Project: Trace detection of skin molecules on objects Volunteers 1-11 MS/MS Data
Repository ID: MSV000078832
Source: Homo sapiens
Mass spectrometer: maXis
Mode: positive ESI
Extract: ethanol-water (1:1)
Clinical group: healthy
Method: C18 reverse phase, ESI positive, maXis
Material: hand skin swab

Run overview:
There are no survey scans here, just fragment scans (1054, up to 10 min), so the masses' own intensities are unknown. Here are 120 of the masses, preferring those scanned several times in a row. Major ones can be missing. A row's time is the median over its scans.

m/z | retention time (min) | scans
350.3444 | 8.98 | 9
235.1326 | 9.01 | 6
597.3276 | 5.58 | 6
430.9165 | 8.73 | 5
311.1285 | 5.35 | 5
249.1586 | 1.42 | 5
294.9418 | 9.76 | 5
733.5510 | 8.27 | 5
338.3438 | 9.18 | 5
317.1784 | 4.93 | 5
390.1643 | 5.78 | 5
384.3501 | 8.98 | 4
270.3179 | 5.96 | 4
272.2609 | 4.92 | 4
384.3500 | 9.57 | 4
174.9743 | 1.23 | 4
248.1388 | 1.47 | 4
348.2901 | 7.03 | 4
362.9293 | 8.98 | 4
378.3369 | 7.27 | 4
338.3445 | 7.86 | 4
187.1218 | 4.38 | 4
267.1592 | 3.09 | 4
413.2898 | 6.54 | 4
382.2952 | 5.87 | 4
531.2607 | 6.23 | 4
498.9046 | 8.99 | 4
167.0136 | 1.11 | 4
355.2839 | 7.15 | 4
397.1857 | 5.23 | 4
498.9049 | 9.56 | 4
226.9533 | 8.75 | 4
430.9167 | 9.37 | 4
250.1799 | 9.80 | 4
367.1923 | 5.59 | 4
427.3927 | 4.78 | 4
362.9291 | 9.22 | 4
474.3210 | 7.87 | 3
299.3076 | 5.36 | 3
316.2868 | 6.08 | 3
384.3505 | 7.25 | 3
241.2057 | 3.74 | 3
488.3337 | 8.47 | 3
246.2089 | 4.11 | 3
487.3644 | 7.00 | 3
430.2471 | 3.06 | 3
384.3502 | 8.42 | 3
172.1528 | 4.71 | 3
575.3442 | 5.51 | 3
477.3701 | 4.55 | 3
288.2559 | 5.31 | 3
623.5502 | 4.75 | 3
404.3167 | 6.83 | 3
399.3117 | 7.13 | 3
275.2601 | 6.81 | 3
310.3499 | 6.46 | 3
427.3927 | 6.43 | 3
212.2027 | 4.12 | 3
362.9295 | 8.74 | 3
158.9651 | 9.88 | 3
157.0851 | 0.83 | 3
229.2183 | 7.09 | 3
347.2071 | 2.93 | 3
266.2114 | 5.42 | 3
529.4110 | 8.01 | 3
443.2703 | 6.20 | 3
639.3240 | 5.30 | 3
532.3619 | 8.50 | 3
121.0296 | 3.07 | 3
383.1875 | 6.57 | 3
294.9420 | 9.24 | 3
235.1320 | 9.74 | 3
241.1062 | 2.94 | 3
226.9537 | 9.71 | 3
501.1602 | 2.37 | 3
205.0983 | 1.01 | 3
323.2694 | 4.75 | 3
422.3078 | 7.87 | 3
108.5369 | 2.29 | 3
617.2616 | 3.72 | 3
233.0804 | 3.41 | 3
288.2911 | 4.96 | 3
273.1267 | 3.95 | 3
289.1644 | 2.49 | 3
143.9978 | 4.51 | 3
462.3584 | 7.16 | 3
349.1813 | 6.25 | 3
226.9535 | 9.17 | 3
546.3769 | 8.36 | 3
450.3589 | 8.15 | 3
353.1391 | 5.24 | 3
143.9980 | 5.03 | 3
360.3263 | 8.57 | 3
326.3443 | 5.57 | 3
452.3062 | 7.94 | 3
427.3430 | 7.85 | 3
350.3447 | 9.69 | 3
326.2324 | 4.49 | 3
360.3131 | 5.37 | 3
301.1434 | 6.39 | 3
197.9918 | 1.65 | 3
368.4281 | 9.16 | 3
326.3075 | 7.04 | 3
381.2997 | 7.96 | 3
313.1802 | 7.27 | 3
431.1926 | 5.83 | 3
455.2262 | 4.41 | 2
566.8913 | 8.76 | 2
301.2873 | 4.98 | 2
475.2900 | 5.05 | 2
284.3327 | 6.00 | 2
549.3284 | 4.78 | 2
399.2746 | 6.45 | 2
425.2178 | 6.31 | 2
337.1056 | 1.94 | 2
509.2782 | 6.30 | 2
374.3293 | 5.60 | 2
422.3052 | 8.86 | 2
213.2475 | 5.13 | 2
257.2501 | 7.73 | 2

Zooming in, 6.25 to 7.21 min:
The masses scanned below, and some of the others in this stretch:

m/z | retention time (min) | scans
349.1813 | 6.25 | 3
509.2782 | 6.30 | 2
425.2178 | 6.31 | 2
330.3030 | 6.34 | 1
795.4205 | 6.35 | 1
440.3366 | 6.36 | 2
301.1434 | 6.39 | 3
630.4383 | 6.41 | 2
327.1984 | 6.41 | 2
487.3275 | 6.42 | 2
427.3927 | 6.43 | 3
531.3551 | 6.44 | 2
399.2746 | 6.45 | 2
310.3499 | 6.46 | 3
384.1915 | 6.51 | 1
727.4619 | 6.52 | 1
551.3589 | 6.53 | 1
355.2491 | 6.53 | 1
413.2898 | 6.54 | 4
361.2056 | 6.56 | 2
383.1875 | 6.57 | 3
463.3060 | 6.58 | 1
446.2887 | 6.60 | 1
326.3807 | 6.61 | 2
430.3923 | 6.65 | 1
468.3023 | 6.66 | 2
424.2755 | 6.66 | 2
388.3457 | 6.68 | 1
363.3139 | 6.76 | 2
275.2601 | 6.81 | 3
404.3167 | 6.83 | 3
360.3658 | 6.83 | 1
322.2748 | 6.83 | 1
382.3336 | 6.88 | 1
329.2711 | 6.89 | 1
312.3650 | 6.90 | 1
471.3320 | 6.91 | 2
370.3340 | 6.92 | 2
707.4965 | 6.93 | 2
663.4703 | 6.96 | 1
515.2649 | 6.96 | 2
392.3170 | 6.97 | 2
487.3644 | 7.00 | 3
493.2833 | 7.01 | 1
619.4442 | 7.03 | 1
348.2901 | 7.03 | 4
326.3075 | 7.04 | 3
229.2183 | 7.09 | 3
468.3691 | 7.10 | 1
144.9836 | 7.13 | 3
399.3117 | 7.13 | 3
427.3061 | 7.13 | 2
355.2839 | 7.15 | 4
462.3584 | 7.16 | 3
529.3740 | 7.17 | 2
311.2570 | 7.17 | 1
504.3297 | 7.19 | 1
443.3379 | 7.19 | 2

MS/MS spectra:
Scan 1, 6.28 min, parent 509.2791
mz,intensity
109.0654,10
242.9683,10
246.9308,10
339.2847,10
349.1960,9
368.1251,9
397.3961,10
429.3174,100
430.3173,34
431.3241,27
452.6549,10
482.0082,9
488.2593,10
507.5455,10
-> Losses from the precursor: SO3 to 429.3174.

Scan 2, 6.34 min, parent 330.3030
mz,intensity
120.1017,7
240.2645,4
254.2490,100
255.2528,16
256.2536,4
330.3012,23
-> Fragments: 254.2490 C16H32NO+, 120.1017 C5H14NO2+. Likely formula C19H39NO3 ([M+H]+, ion C19H40NO3+). Estimated probability 0.98.

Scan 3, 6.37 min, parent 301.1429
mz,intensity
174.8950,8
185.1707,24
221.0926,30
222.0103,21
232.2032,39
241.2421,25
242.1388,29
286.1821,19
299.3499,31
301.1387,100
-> Tentative composition C16H22NaO4+. A better scan would help confirm this. Much of the strong signal is not assigned to this ion.

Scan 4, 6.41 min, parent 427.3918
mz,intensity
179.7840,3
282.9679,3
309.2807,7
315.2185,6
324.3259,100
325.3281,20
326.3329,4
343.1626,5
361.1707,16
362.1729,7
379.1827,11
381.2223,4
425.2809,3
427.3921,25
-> Assigned product ions: 324.3259 C21H42NO+, 309.2807 C20H37O2+. Tentative composition C25H51N2O3+. Estimated probability 0.54.
Possible structures for C25H50N2O3 [M+H]+ (probability):
- 0.37 carboxymethyl-dimethyl-[3-(octadecanoylamino)propyl]azanium, CCCCCCCCCCCCCCCCCC(=O)NCCC[N+](C)(C)CC(=O)[O-]
- 0.63 not listed

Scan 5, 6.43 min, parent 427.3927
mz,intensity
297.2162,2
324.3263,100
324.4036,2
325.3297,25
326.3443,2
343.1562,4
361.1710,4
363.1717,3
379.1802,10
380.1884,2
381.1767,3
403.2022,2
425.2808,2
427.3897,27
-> Tentative composition C25H51N2O3+. A better scan would help confirm this. Estimated probability 0.70.
Possible structures for C25H50N2O3 [M+H]+ (probability):
- 0.22 carboxymethyl-dimethyl-[3-(octadecanoylamino)propyl]azanium, CCCCCCCCCCCCCCCCCC(=O)NCCC[N+](C)(C)CC(=O)[O-]
- 0.04 CC(C)CCCCCCCCCCCCCCC(=O)NCCC[N+](C)(C)CC(=O)[O-]
- 0.74 not listed

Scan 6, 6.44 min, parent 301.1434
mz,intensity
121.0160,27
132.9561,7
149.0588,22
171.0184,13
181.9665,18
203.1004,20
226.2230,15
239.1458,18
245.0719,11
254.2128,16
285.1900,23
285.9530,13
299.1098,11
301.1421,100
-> Tentative composition C16H22NaO4+. A better scan would help confirm this. Much of the strong signal is not assigned to this ion.

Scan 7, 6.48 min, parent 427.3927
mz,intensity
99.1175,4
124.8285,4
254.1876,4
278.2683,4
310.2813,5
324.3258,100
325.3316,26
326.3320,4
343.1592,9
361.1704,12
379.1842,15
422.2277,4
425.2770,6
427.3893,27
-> Likely formula C25H50N2O3 ([M+H]+, ion C25H51N2O3+). Estimated probability 0.71.
Possible structures for C25H50N2O3 [M+H]+ (probability):
- 0.34 carboxymethyl-dimethyl-[3-(octadecanoylamino)propyl]azanium, CCCCCCCCCCCCCCCCCC(=O)NCCC[N+](C)(C)CC(=O)[O-]
- 0.06 CC(C)CCCCCCCCCCCCCCC(=O)NCCC[N+](C)(C)CC(=O)[O-]
- 0.60 not listed

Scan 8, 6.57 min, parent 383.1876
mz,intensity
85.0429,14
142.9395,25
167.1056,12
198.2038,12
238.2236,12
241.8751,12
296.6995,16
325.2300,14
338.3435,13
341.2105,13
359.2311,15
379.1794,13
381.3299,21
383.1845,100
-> Tentative composition C21H28NaO5+. A better scan would help confirm this. Much of the strong signal is not assigned to this ion.

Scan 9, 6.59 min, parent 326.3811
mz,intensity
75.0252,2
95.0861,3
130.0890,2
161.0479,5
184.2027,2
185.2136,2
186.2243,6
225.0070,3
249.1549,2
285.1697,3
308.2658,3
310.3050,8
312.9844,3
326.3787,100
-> Tentative composition C22H48N+.

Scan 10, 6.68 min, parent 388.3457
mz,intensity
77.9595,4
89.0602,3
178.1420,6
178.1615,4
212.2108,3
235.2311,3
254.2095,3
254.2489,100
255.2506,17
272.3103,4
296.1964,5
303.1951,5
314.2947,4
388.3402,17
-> Likely formula C22H45NO4 ([M+H]+, ion C22H46NO4+). Estimated probability 0.81.

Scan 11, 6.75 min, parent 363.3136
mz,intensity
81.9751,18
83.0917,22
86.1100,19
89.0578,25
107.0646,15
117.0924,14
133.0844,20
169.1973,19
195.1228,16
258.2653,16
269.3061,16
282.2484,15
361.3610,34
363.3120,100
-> Tentative composition C20H43O5+. A better scan would help confirm this.

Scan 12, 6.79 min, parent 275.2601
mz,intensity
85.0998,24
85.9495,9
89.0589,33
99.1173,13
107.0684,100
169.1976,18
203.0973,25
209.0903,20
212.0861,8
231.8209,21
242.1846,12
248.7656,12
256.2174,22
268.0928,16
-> Likely formula C16H34O3 ([M+H]+, ion C16H35O3+). Much of the strong signal is not assigned to this ion.

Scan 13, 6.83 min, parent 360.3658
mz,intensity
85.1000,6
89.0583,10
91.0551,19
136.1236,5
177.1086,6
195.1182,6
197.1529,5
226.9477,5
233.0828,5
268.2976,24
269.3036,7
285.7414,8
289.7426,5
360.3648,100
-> Ion formula C25H46N+; adduct and structure open.

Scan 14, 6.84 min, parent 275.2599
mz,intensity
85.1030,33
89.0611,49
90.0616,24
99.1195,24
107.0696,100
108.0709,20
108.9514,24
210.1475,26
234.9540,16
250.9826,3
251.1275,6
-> Tentative composition C16H35O3+. A better scan would help confirm this.

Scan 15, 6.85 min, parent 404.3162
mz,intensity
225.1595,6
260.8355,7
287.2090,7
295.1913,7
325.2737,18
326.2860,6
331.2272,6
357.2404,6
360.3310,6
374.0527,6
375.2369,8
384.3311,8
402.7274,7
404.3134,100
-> Tentative composition C23H43NNaO3+. This ion alone may not settle the call.

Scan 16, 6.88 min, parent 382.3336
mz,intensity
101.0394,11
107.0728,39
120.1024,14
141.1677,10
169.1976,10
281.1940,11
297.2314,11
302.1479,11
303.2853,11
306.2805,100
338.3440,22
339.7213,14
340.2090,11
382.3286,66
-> Peaks explained: 306.2805 C20H36NO+, 120.1024 C5H14NO2+, 101.0394 C8H5+. Tentative composition C23H44NO3+. Estimated probability 0.54.

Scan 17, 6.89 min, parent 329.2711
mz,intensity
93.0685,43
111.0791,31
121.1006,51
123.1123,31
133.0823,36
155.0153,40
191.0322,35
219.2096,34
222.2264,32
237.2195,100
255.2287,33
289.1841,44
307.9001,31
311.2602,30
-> Assigned product ions: 237.2195 C16H29O+, 219.2096 C16H27+, 121.1006 C9H13+. Tentative composition C19H37O4+. Much of the strong signal is not assigned to this ion.

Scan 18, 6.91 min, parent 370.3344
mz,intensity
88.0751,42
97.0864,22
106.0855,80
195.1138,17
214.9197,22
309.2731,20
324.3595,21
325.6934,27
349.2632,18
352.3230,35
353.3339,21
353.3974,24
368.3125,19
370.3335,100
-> Peaks explained: 106.0855 C4H12NO2+, 88.0751 C4H10NO+. Ion formula C22H44NO3+; adduct and structure open.

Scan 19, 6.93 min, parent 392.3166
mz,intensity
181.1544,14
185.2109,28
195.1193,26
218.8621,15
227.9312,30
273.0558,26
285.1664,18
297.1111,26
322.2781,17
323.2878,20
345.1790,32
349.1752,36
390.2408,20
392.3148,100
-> Tentative composition C22H43NNaO3+. This ion alone may not settle the call. Much of the strong signal is not assigned to this ion.

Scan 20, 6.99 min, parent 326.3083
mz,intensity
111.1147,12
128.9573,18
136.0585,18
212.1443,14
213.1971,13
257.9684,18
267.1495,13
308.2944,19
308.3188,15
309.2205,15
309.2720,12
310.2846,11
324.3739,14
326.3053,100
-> Ion formula C20H40NO2+; adduct and structure open.

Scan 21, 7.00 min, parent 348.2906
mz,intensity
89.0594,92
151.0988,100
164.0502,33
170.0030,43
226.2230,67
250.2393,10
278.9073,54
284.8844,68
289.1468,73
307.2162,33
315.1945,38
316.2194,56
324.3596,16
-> Ion formula C20H39NNaO2+; adduct and structure open. This ion alone may not settle the call.

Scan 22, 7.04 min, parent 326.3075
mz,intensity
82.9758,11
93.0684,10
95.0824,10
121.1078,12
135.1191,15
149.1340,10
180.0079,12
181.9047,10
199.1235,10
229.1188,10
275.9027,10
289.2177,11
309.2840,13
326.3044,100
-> Tentative composition C20H40NO2+.

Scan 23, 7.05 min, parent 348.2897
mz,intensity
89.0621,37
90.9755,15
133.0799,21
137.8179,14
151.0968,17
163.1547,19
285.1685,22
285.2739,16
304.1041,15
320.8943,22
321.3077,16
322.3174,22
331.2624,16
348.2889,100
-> Tentative composition C20H39NNaO2+. This ion alone may not settle the call. Much of the strong signal is not assigned to this ion.

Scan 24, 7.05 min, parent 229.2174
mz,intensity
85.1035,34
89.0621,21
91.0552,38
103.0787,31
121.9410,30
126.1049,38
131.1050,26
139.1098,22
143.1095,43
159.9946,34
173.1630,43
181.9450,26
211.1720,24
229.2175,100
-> Tentative composition C14H29O2+. Much of the strong signal is not assigned to this ion.

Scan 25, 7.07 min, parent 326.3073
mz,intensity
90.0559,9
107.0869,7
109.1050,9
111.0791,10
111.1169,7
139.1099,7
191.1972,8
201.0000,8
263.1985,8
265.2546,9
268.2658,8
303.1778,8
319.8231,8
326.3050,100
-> Tentative composition C20H40NO2+. A better scan would help confirm this.

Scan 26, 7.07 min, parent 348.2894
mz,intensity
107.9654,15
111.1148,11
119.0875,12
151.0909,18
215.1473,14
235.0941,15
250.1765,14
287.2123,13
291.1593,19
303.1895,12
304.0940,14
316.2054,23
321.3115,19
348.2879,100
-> Tentative composition C20H39NNaO2+. This ion alone may not settle the call. Much of the strong signal is not assigned to this ion.

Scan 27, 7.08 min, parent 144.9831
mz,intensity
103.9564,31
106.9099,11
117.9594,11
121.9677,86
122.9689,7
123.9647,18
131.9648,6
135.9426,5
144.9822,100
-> Reads as inorganic or metal-containing ion. Estimated probability 0.80.

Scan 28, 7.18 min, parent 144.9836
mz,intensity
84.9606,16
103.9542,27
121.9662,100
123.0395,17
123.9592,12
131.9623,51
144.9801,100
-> Reads as inorganic or metal-containing ion. Estimated probability 0.80.

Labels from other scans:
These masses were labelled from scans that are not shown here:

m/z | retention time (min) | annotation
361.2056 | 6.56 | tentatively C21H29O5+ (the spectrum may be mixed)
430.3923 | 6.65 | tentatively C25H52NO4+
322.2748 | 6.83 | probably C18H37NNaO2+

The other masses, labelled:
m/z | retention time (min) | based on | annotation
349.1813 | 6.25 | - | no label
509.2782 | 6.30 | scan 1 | no label
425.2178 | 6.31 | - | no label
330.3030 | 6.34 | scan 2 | probably C19H39NO3 [M+H]+
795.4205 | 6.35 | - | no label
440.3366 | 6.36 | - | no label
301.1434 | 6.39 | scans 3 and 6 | tentatively C16H22NaO4+ (the spectrum may be mixed)
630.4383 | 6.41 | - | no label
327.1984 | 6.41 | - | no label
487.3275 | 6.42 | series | likely an ethoxylated polymer, in a series with steps of C2H4O
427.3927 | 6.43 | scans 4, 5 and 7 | probably C25H50N2O3 [M+H]+
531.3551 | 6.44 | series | likely an ethoxylated polymer, in a series with steps of C2H4O
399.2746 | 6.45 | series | likely an ethoxylated polymer, in a series with steps of C2H4O
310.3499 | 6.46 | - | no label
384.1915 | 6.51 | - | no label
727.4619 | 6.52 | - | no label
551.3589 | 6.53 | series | likely an ethoxylated polymer, in a series with steps of C2H4O
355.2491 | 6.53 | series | likely an ethoxylated polymer, in a series with steps of C2H4O
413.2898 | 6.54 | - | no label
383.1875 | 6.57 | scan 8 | tentatively C21H28NaO5+ (the spectrum may be mixed)
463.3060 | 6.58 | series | likely an ethoxylated polymer, in a series with steps of C2H4O
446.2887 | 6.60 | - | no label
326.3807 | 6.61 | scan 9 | tentatively C22H48N+
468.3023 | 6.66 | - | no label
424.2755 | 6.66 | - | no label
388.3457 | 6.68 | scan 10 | probably C22H45NO4 [M+H]+
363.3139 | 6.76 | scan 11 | tentatively C20H43O5+
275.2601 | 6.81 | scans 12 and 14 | probably C16H34O3 [M+H]+ (the spectrum may be mixed)
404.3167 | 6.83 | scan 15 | tentatively C23H43NNaO3+
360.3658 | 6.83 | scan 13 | probably C25H46N+
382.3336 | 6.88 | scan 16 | tentatively C23H44NO3+
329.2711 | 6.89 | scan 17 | tentatively C19H37O4+ (the spectrum may be mixed)
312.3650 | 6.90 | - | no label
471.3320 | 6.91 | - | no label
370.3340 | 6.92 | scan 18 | probably C22H44NO3+
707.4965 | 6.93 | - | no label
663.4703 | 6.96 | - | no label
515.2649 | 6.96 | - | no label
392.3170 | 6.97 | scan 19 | tentatively C22H43NNaO3+ (the spectrum may be mixed)
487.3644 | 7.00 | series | likely an ethoxylated polymer, in a series with steps of C2H4O
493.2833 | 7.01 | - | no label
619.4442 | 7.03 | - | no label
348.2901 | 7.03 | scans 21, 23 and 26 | probably C20H39NNaO2+
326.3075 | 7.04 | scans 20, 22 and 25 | probably C20H40NO2+
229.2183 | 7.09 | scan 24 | tentatively C14H29O2+ (the spectrum may be mixed)
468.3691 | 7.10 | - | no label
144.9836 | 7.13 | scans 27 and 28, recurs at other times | probably an inorganic or metal-containing ion (perhaps background, or a peak's tail)
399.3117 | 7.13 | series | likely an ethoxylated polymer, in a series with steps of C2H4O
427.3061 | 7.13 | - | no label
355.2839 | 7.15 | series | likely an ethoxylated polymer, in a series with steps of C2H4O
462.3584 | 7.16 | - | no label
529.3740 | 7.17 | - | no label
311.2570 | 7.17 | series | likely an ethoxylated polymer, in a series with steps of C2H4O
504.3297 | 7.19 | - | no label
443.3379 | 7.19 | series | likely an ethoxylated polymer, in a series with steps of C2H4O